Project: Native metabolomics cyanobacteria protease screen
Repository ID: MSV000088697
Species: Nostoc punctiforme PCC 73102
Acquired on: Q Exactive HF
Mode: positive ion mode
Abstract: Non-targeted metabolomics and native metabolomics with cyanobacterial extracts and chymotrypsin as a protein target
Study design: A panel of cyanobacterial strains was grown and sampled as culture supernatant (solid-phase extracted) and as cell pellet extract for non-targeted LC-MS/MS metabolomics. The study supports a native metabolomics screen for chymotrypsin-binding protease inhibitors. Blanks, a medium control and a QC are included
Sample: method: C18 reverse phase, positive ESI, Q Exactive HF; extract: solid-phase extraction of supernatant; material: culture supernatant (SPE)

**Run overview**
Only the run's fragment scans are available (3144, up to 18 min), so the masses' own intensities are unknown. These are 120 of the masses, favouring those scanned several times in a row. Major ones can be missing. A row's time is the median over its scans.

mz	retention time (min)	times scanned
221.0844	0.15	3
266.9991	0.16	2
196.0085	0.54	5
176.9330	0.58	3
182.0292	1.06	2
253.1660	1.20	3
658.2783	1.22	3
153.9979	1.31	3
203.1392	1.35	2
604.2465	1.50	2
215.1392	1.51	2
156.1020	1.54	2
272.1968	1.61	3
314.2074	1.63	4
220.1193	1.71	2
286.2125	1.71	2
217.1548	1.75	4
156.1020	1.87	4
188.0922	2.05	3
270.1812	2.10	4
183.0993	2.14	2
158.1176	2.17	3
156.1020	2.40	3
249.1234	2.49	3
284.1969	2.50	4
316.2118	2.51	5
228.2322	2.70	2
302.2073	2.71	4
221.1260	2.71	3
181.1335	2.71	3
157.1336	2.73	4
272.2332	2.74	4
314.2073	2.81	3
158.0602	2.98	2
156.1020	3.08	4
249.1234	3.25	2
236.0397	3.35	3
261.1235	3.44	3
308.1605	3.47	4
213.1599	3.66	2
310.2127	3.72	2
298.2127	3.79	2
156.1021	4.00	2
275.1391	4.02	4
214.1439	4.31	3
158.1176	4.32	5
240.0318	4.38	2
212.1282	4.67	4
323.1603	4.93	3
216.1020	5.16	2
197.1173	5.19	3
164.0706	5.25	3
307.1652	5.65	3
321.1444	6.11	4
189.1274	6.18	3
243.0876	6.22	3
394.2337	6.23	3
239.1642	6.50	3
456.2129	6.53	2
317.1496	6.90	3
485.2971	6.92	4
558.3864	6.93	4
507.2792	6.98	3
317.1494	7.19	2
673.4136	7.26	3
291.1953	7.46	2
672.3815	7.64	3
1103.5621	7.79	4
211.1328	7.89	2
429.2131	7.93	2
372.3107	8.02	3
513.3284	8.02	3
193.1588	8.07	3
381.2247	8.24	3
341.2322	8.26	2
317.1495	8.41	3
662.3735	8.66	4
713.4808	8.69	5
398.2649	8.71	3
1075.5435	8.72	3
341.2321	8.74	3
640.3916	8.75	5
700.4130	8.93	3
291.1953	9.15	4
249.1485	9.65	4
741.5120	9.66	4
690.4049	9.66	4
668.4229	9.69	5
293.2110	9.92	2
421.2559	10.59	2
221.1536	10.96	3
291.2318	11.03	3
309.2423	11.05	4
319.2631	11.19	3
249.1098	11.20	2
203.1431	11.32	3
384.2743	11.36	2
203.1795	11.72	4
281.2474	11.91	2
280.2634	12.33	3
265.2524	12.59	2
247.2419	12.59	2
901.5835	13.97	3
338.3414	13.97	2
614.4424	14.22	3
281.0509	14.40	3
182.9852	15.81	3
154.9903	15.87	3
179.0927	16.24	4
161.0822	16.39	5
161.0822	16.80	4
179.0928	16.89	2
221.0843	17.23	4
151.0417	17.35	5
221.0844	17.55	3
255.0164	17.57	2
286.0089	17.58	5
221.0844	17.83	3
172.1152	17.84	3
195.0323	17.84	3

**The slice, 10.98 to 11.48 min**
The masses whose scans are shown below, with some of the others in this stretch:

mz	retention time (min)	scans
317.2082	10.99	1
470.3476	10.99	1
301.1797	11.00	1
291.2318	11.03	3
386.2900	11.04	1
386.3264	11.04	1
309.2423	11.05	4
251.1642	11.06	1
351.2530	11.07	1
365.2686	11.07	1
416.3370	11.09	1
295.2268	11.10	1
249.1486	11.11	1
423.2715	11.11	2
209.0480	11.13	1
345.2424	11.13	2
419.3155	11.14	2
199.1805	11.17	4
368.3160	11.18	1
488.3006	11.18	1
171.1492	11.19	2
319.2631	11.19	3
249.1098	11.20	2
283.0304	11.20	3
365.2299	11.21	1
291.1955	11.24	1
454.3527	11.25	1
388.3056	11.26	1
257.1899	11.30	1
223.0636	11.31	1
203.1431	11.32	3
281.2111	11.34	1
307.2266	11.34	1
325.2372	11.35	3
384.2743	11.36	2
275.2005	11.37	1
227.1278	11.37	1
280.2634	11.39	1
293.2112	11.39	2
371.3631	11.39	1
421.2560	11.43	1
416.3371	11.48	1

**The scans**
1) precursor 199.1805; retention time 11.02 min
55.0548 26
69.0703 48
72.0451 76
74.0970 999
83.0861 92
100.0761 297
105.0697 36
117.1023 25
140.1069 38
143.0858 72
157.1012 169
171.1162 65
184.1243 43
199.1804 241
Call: Tentatively 3-cyclohexyl-1,1-diethylurea, CCN(CC)C(=O)NC1CCCCC1 or a related isomer (C11H22N2O, [M+H]+). Class: Organic carbonic acids and derivatives.
Ranked candidates for C11H22N2O [M+H]+: 3-cyclohexyl-1,1-diethylurea, CCN(CC)C(=O)NC1CCCCC1 0.27; something else 0.73
Fragment ions: m/z 69.0703 C5H9+; m/z 72.0451 C3H6NO+; m/z 74.0970 C4H12N+; m/z 83.0861 C6H11+; m/z 100.0761 C5H10NO+ loss of C6H13N; m/z 199.1804 C11H23N2O+ precursor

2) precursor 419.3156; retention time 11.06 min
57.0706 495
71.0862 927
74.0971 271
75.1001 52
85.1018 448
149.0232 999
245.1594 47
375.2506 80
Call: By mass alone: 85.1018 C6H13+, 74.0971 C4H12N+, 71.0862 C5H11+. No confident formula. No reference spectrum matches.

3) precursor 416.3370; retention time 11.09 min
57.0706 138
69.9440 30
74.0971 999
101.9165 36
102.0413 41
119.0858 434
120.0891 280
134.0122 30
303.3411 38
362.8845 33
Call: Ion formula probably C23H46NO5+.
Fragment ions: m/z 57.0706 C4H9+; m/z 74.0971 C4H12N+; m/z 119.0858 C9H11+

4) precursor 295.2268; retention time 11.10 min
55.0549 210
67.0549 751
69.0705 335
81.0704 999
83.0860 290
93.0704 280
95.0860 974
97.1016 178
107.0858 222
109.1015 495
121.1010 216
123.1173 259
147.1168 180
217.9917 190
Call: The ion is C18H31O3+.
Fragment ions: m/z 55.0549 C4H7+; m/z 67.0549 C5H7+; m/z 69.0705 C5H9+; m/z 81.0704 C6H9+; m/z 83.0860 C6H11+; m/z 93.0704 C7H9+; m/z 95.0860 C7H11+; m/z 97.1016 C7H13+; m/z 107.0858 C8H11+; m/z 109.1015 C8H13+; m/z 121.1010 C9H13+; m/z 123.1173 C9H15+; m/z 147.1168 C11H15+

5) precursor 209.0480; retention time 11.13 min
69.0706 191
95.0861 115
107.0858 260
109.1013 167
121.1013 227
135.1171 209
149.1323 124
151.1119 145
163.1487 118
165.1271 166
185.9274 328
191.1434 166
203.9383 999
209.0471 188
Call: Likely inorganic or metal-containing ion. A better scan would help confirm this.

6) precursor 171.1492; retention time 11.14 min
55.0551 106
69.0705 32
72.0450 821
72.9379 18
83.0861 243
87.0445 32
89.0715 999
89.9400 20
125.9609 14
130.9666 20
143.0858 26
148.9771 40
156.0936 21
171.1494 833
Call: Likely formula C9H18N2O ([M+H]+, ion C9H19N2O+).
Ranked candidates for C9H18N2O [M+H]+: 3-Cyclohexyl-1,1-dimethylurea, CN(C)C(=O)NC1CCCCC1 0.28; something else 0.72
Fragment ions: m/z 55.0551 C4H7+; m/z 72.0450 C3H6NO+ loss of C6H13N; m/z 83.0861 C6H11+ loss of C3H8N2O; m/z 89.0715 C3H9N2O+ loss of C6H10; m/z 171.1494 C9H19N2O+ precursor

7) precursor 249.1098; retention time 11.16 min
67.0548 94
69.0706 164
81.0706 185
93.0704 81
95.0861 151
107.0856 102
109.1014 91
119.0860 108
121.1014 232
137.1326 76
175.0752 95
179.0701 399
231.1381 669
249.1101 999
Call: Likely formula C12H18O4 ([M+Na]+, ion C12H18NaO4+). A better scan would help confirm this.
Fragment ions: m/z 67.0548 C5H7+; m/z 69.0706 C5H9+; m/z 81.0706 C6H9+; m/z 93.0704 C7H9+; m/z 95.0861 C7H11+; m/z 107.0856 C8H11+; m/z 109.1014 C8H13+; m/z 119.0860 C9H11+; m/z 121.1014 C9H13+; m/z 137.1326 C10H17+; m/z 175.0752 C11H11O2+; m/z 179.0701 C10H11O3+; m/z 249.1101 C12H18NaO4+ precursor

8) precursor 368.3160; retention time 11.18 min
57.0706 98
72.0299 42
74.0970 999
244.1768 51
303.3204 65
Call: The ion is C22H42NO3+.
Fragment ions: m/z 57.0706 C4H9+; m/z 74.0970 C4H12N+

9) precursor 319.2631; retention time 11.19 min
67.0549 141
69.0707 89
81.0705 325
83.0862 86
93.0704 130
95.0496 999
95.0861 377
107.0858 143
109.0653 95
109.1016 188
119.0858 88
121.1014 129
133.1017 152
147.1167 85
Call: The ion is C21H35O2+.
Fragment ions: m/z 67.0549 C5H7+; m/z 69.0707 C5H9+; m/z 81.0705 C6H9+; m/z 83.0862 C6H11+; m/z 93.0704 C7H9+; m/z 95.0496 C6H7O+; m/z 95.0861 C7H11+; m/z 107.0858 C8H11+; m/z 109.0653 C7H9O+; m/z 109.1016 C8H13+; m/z 119.0858 C9H11+; m/z 121.1014 C9H13+; m/z 133.1017 C10H13+; m/z 147.1167 C11H15+

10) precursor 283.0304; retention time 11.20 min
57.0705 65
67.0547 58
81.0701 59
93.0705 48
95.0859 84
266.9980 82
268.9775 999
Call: Likely inorganic or metal-containing ion. A better scan would help confirm this.

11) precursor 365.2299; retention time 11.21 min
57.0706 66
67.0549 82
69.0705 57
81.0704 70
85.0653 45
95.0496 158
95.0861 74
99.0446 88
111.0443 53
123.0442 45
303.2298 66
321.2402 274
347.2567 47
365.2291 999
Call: Ion formula probably C19H34NaO5+. Another ion of the same compound would help confirm this.
Fragment ions: m/z 57.0706 C4H9+; m/z 67.0549 C5H7+; m/z 69.0705 C5H9+; m/z 81.0704 C6H9+; m/z 85.0653 C5H9O+; m/z 95.0496 C6H7O+; m/z 95.0861 C7H11+; m/z 99.0446 C5H7O2+; m/z 111.0443 C6H7O2+; m/z 123.0442 C7H7O2+; m/z 303.2298 C18H32NaO2+ loss of CH2O3; m/z 321.2402 C18H34NaO3+ loss of CO2; m/z 365.2291 C19H34NaO5+ precursor

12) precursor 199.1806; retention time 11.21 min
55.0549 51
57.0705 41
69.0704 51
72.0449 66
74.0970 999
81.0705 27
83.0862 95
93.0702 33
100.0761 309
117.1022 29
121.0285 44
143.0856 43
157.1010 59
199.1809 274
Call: Likely formula C11H22N2O ([M+H]+, ion C11H23N2O+). Class: Organic carbonic acids and derivatives.
Ranked candidates for C11H22N2O [M+H]+: 3-cyclohexyl-1,1-diethylurea, CCN(CC)C(=O)NC1CCCCC1 0.20; something else 0.80
Fragment ions: m/z 55.0549 C4H7+; m/z 57.0705 C4H9+; m/z 69.0704 C5H9+; m/z 72.0449 C3H6NO+; m/z 74.0970 C4H12N+; m/z 83.0862 C6H11+; m/z 100.0761 C5H10NO+ loss of C6H13N; m/z 199.1809 C11H23N2O+ precursor

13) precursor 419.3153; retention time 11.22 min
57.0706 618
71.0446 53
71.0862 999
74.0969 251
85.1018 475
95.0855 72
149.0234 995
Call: By mass alone: 149.0234 C8H5O3+, 95.0855 C7H11+, 85.1018 C6H13+, 74.0969 C4H12N+. No confident formula. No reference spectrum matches.

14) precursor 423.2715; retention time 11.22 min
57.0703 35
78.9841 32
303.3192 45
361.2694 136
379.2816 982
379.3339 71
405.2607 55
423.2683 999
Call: Precursor loses CO2 to 379.2816. No confident formula. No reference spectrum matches.

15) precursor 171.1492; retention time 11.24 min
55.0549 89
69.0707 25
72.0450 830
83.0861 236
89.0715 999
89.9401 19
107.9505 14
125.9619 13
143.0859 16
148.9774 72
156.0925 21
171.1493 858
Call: Likely formula C9H18N2O ([M+H]+, ion C9H19N2O+).
Ranked candidates for C9H18N2O [M+H]+: 3-Cyclohexyl-1,1-dimethylurea, CN(C)C(=O)NC1CCCCC1 0.28; something else 0.72
Fragment ions: m/z 55.0549 C4H7+; m/z 72.0450 C3H6NO+ loss of C6H13N; m/z 83.0861 C6H11+ loss of C3H8N2O; m/z 89.0715 C3H9N2O+ loss of C6H10; m/z 171.1493 C9H19N2O+ precursor

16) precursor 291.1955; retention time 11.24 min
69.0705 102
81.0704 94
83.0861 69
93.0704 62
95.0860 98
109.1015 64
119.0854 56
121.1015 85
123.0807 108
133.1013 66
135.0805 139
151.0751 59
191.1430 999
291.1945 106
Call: The ion is C18H27O3+.
Fragment ions: m/z 69.0705 C5H9+; m/z 81.0704 C6H9+; m/z 83.0861 C6H11+; m/z 93.0704 C7H9+; m/z 95.0860 C7H11+; m/z 109.1015 C8H13+; m/z 119.0854 C9H11+; m/z 121.1015 C9H13+; m/z 123.0807 C8H11O+; m/z 133.1013 C10H13+; m/z 135.0805 C9H11O+; m/z 151.0751 C9H11O2+; m/z 191.1430 C13H19O+; m/z 291.1945 C18H27O3+ precursor

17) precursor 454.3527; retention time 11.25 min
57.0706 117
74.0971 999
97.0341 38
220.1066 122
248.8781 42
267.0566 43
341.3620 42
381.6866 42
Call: Ion formula probably C26H48NO5+.
Fragment ions: m/z 57.0706 C4H9+

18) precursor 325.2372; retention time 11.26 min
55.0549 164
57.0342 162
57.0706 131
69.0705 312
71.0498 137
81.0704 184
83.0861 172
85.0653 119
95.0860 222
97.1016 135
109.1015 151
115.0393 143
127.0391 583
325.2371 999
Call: The ion is C19H33O4+.
Fragment ions: m/z 55.0549 C4H7+; m/z 57.0342 C3H5O+; m/z 57.0706 C4H9+; m/z 69.0705 C5H9+; m/z 71.0498 C4H7O+; m/z 81.0704 C6H9+; m/z 83.0861 C6H11+; m/z 85.0653 C5H9O+; m/z 95.0860 C7H11+; m/z 97.1016 C7H13+; m/z 109.1015 C8H13+; m/z 115.0393 C5H7O3+; m/z 127.0391 C6H7O3+; m/z 325.2371 C19H33O4+ precursor

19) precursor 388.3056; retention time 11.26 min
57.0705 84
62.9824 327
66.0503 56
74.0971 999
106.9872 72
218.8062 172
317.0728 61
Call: Ion formula probably C21H42NO5+.
Fragment ions: m/z 57.0705 C4H9+; m/z 74.0971 C4H12N+

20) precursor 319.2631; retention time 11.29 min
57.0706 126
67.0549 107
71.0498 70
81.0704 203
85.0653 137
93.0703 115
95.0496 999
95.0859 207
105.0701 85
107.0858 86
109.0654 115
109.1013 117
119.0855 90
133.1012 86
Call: The ion is C21H35O2+.
Ranked candidates for C21H34O2 [M+H]+: 3alpha-hydroxy-5alpha-pregnan-20-one, CC(=O)C1CCC2C3CCC4CC(O)CCC4(C)C3CCC12C 0.17; prop-2-ynyl (9Z,12Z)-octadeca-9,12-dienoate, C#CCOC(=O)CCCCCCCC=CCC=CCCCCC 0.07; 1,4-Epoxy-16-hydroxyheneicos-1,3,12,14-tetraene, CCCCCC(O)C=CC=CCCCCCCCc1ccco1 0.03; something else 0.73
Fragment ions: m/z 57.0706 C4H9+; m/z 67.0549 C5H7+; m/z 71.0498 C4H7O+; m/z 81.0704 C6H9+; m/z 85.0653 C5H9O+; m/z 93.0703 C7H9+; m/z 95.0496 C6H7O+; m/z 95.0859 C7H11+; m/z 105.0701 C8H9+; m/z 107.0858 C8H11+; m/z 109.0654 C7H9O+; m/z 109.1013 C8H13+; m/z 119.0855 C9H11+; m/z 133.1012 C10H13+

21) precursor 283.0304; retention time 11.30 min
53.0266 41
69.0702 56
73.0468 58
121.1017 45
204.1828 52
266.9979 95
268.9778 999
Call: Likely inorganic or metal-containing ion.

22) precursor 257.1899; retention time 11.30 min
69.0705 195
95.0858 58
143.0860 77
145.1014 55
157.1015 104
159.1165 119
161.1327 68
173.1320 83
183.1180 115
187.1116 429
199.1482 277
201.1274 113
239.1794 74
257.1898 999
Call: The ion is C18H25O+.
Fragment ions: m/z 69.0705 C5H9+; m/z 95.0858 C7H11+; m/z 143.0860 C11H11+; m/z 145.1014 C11H13+; m/z 157.1015 C12H13+; m/z 159.1165 C12H15+ loss of C6H10O; m/z 161.1327 C12H17+ loss of C6H8O; m/z 173.1320 C13H17+ loss of C5H8O; m/z 183.1180 C14H15+ loss of C4H10O; m/z 187.1116 C13H15O+ loss of C5H10; m/z 199.1482 C15H19+ loss of C3H6O; m/z 201.1274 C14H17O+ loss of C4H8; m/z 239.1794 C18H23+ loss of H2O; m/z 257.1898 C18H25O+ precursor

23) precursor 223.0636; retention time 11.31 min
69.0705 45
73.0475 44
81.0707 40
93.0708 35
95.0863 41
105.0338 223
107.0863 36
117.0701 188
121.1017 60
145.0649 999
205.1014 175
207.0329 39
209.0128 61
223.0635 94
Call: By mass alone: 145.0649 C10H9O+, 117.0701 C9H9+. No confident formula. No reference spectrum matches.

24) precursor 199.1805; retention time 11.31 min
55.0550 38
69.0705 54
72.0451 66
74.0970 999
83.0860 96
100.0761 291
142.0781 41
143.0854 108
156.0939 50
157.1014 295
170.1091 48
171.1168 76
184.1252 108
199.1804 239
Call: Likely formula C11H22N2O ([M+H]+, ion C11H23N2O+). Class: Organic carbonic acids and derivatives.
Ranked candidates for C11H22N2O [M+H]+: 3-cyclohexyl-1,1-diethylurea, CCN(CC)C(=O)NC1CCCCC1 0.27; something else 0.73
Fragment ions: m/z 69.0705 C5H9+; m/z 72.0451 C3H6NO+; m/z 74.0970 C4H12N+; m/z 83.0860 C6H11+; m/z 100.0761 C5H10NO+ loss of C6H13N; m/z 199.1804 C11H23N2O+ precursor

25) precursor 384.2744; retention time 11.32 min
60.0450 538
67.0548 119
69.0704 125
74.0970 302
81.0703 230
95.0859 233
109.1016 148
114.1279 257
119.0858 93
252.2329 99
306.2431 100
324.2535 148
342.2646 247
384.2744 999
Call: The ion is C21H38NO5+.
Fragment ions: m/z 60.0450 C2H6NO+; m/z 67.0548 C5H7+; m/z 69.0704 C5H9+; m/z 74.0970 C4H12N+; m/z 81.0703 C6H9+; m/z 95.0859 C7H11+; m/z 109.1016 C8H13+; m/z 114.1279 C7H16N+; m/z 119.0858 C9H11+; m/z 252.2329 C16H30NO+; m/z 306.2431 C19H32NO2+ loss of C2H6O3; m/z 324.2535 C19H34NO3+ loss of C2H4O2; m/z 342.2646 C19H36NO4+ loss of C2H2O; m/z 384.2744 C21H38NO5+ precursor

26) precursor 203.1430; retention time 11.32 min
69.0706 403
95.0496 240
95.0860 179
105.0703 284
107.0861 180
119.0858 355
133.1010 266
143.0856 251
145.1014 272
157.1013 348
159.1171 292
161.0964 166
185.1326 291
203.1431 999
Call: The ion is C14H19O+.
Fragment ions: m/z 69.0706 C5H9+; m/z 95.0496 C6H7O+; m/z 95.0860 C7H11+; m/z 105.0703 C8H9+ loss of C6H10O; m/z 107.0861 C8H11+ loss of C6H8O; m/z 119.0858 C9H11+ loss of C5H8O; m/z 133.1010 C10H13+ loss of C4H6O; m/z 143.0856 C11H11+ loss of C3H8O; m/z 145.1014 C11H13+ loss of C3H6O; m/z 157.1013 C12H13+ loss of C2H6O; m/z 159.1171 C12H15+ loss of C2H4O; m/z 161.0964 C11H13O+ loss of C3H6; m/z 185.1326 C14H17+ loss of H2O; m/z 203.1431 C14H19O+ precursor

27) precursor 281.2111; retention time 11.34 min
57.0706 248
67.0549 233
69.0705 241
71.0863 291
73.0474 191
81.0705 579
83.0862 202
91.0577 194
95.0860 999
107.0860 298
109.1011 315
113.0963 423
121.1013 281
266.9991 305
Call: The ion is C17H29O3+.
Fragment ions: m/z 57.0706 C4H9+; m/z 67.0549 C5H7+; m/z 69.0705 C5H9+; m/z 71.0863 C5H11+; m/z 81.0705 C6H9+; m/z 83.0862 C6H11+; m/z 95.0860 C7H11+; m/z 107.0860 C8H11+; m/z 109.1011 C8H13+; m/z 113.0963 C7H13O+; m/z 121.1013 C9H13+

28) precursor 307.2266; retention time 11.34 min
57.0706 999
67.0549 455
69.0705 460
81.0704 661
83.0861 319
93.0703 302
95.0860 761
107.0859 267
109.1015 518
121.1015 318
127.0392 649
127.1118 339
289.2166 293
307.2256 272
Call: The ion is C19H31O3+. Another ion of the same compound would help confirm this.
Fragment ions: m/z 57.0706 C4H9+; m/z 67.0549 C5H7+; m/z 69.0705 C5H9+; m/z 81.0704 C6H9+; m/z 83.0861 C6H11+; m/z 93.0703 C7H9+; m/z 95.0860 C7H11+; m/z 107.0859 C8H11+; m/z 109.1015 C8H13+; m/z 121.1015 C9H13+; m/z 127.0392 C6H7O3+; m/z 127.1118 C8H15O+; m/z 289.2166 C19H29O2+ loss of H2O; m/z 307.2256 C19H31O3+ precursor

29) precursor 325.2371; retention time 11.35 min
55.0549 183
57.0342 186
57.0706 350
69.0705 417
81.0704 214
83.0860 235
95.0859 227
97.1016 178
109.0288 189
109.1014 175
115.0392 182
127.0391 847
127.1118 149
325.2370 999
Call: The ion is C19H33O4+.
Fragment ions: m/z 55.0549 C4H7+; m/z 57.0342 C3H5O+; m/z 57.0706 C4H9+; m/z 69.0705 C5H9+; m/z 81.0704 C6H9+; m/z 83.0860 C6H11+; m/z 95.0859 C7H11+; m/z 97.1016 C7H13+; m/z 109.0288 C6H5O2+; m/z 109.1014 C8H13+; m/z 115.0392 C5H7O3+; m/z 127.0391 C6H7O3+; m/z 127.1118 C8H15O+; m/z 325.2370 C19H33O4+ precursor

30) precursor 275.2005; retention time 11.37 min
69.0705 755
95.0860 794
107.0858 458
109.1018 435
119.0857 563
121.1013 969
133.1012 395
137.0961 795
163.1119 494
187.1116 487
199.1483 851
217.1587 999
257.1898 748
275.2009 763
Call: The ion is C18H27O2+.
Fragment ions: m/z 69.0705 C5H9+; m/z 95.0860 C7H11+; m/z 107.0858 C8H11+; m/z 109.1018 C8H13+; m/z 119.0857 C9H11+; m/z 121.1013 C9H13+; m/z 133.1012 C10H13+; m/z 137.0961 C9H13O+; m/z 163.1119 C11H15O+; m/z 187.1116 C13H15O+ loss of C5H12O; m/z 199.1483 C15H19+ loss of C3H8O2; m/z 217.1587 C15H21O+ loss of C3H6O; m/z 257.1898 C18H25O+ loss of H2O; m/z 275.2009 C18H27O2+ precursor

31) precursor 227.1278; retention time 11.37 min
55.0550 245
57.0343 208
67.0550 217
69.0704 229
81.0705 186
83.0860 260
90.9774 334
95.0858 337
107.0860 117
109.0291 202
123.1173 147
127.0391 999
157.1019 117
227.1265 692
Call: Precursor loses C5H8O4 to 95.0858, C6H10O4 to 81.0705. By mass alone: 127.0391 C6H7O3+, 123.1173 C9H15+, 109.0291 C6H5O2+, 107.0860 C8H11+, 95.0858 C7H11+, 83.0860 C6H11+, 81.0705 C6H9+, 69.0704 C5H9+. No confident formula. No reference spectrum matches.

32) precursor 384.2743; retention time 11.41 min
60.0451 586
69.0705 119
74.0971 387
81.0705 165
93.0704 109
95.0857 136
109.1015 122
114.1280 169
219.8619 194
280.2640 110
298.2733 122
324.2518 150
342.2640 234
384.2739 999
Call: The ion is C21H38NO5+.
Fragment ions: m/z 60.0451 C2H6NO+; m/z 69.0705 C5H9+; m/z 74.0971 C4H12N+; m/z 81.0705 C6H9+; m/z 93.0704 C7H9+; m/z 95.0857 C7H11+; m/z 109.1015 C8H13+; m/z 114.1280 C7H16N+; m/z 280.2640 C18H34NO+; m/z 342.2640 C19H36NO4+ loss of C2H2O; m/z 384.2739 C21H38NO5+ precursor

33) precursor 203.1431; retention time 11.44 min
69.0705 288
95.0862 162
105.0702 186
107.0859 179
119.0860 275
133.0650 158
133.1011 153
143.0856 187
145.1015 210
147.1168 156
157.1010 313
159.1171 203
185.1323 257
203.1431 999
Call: The ion is C14H19O+.
Fragment ions: m/z 69.0705 C5H9+; m/z 95.0862 C7H11+; m/z 105.0702 C8H9+ loss of C6H10O; m/z 107.0859 C8H11+ loss of C6H8O; m/z 119.0860 C9H11+ loss of C5H8O; m/z 133.0650 C9H9O+ loss of C5H10; m/z 133.1011 C10H13+ loss of C4H6O; m/z 143.0856 C11H11+ loss of C3H8O; m/z 145.1015 C11H13+ loss of C3H6O; m/z 147.1168 C11H15+ loss of C3H4O; m/z 157.1010 C12H13+ loss of C2H6O; m/z 159.1171 C12H15+ loss of C2H4O; m/z 185.1323 C14H17+ loss of H2O; m/z 203.1431 C14H19O+ precursor

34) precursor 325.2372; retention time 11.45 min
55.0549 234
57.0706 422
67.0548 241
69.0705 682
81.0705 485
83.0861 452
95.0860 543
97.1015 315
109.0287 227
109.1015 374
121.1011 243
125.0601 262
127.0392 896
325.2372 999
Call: The ion is C19H33O4+.
Fragment ions: m/z 55.0549 C4H7+; m/z 57.0706 C4H9+; m/z 67.0548 C5H7+; m/z 69.0705 C5H9+; m/z 81.0705 C6H9+; m/z 83.0861 C6H11+; m/z 95.0860 C7H11+; m/z 97.1015 C7H13+; m/z 109.0287 C6H5O2+; m/z 109.1015 C8H13+; m/z 121.1011 C9H13+; m/z 125.0601 C7H9O2+; m/z 127.0392 C6H7O3+; m/z 325.2372 C19H33O4+ precursor

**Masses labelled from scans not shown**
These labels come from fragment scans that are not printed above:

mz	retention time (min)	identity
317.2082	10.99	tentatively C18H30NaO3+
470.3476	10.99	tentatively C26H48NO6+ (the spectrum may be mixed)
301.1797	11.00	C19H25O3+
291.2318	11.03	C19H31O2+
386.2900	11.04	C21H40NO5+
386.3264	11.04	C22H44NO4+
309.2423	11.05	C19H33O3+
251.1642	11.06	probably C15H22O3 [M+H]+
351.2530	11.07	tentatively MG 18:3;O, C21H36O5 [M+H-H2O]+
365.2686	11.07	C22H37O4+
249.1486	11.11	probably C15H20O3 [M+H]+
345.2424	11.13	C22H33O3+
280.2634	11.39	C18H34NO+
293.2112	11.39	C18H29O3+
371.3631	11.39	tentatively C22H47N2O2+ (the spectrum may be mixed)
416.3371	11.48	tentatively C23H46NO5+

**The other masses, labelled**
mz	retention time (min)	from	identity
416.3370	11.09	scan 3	tentatively C23H46NO5+
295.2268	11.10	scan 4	C18H31O3+
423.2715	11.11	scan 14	unknown
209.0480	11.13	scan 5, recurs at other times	probably an inorganic or metal-containing ion (perhaps background, or a peak's tail)
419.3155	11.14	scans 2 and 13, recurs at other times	unknown (perhaps background, or a peak's tail)
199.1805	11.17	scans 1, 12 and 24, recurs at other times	tentatively 3-cyclohexyl-1,1-diethylurea or an isomer, C11H22N2O [M+H]+ (perhaps background, or a peak's tail)
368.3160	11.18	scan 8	C22H42NO3+
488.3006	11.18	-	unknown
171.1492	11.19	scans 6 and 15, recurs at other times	probably C9H18N2O [M+H]+ (perhaps background, or a peak's tail)
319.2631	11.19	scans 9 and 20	C21H35O2+
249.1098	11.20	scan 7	probably C12H18O4 [M+Na]+
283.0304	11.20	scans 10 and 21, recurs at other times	probably an inorganic or metal-containing ion (perhaps background, or a peak's tail)
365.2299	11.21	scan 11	tentatively C19H34NaO5+
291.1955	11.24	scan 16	C18H27O3+
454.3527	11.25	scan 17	tentatively C26H48NO5+
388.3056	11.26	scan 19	tentatively C21H42NO5+
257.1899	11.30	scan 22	C18H25O+
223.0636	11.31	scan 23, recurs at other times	unknown (perhaps background, or a peak's tail)
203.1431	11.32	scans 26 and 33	C14H19O+
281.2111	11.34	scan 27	C17H29O3+
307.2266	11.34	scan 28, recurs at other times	probably C19H31O3+ (perhaps background, or a peak's tail)
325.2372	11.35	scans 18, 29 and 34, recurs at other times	C19H33O4+ (perhaps background, or a peak's tail)
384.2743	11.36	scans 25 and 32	C21H38NO5+
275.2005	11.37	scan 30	C18H27O2+
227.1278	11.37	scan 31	unknown
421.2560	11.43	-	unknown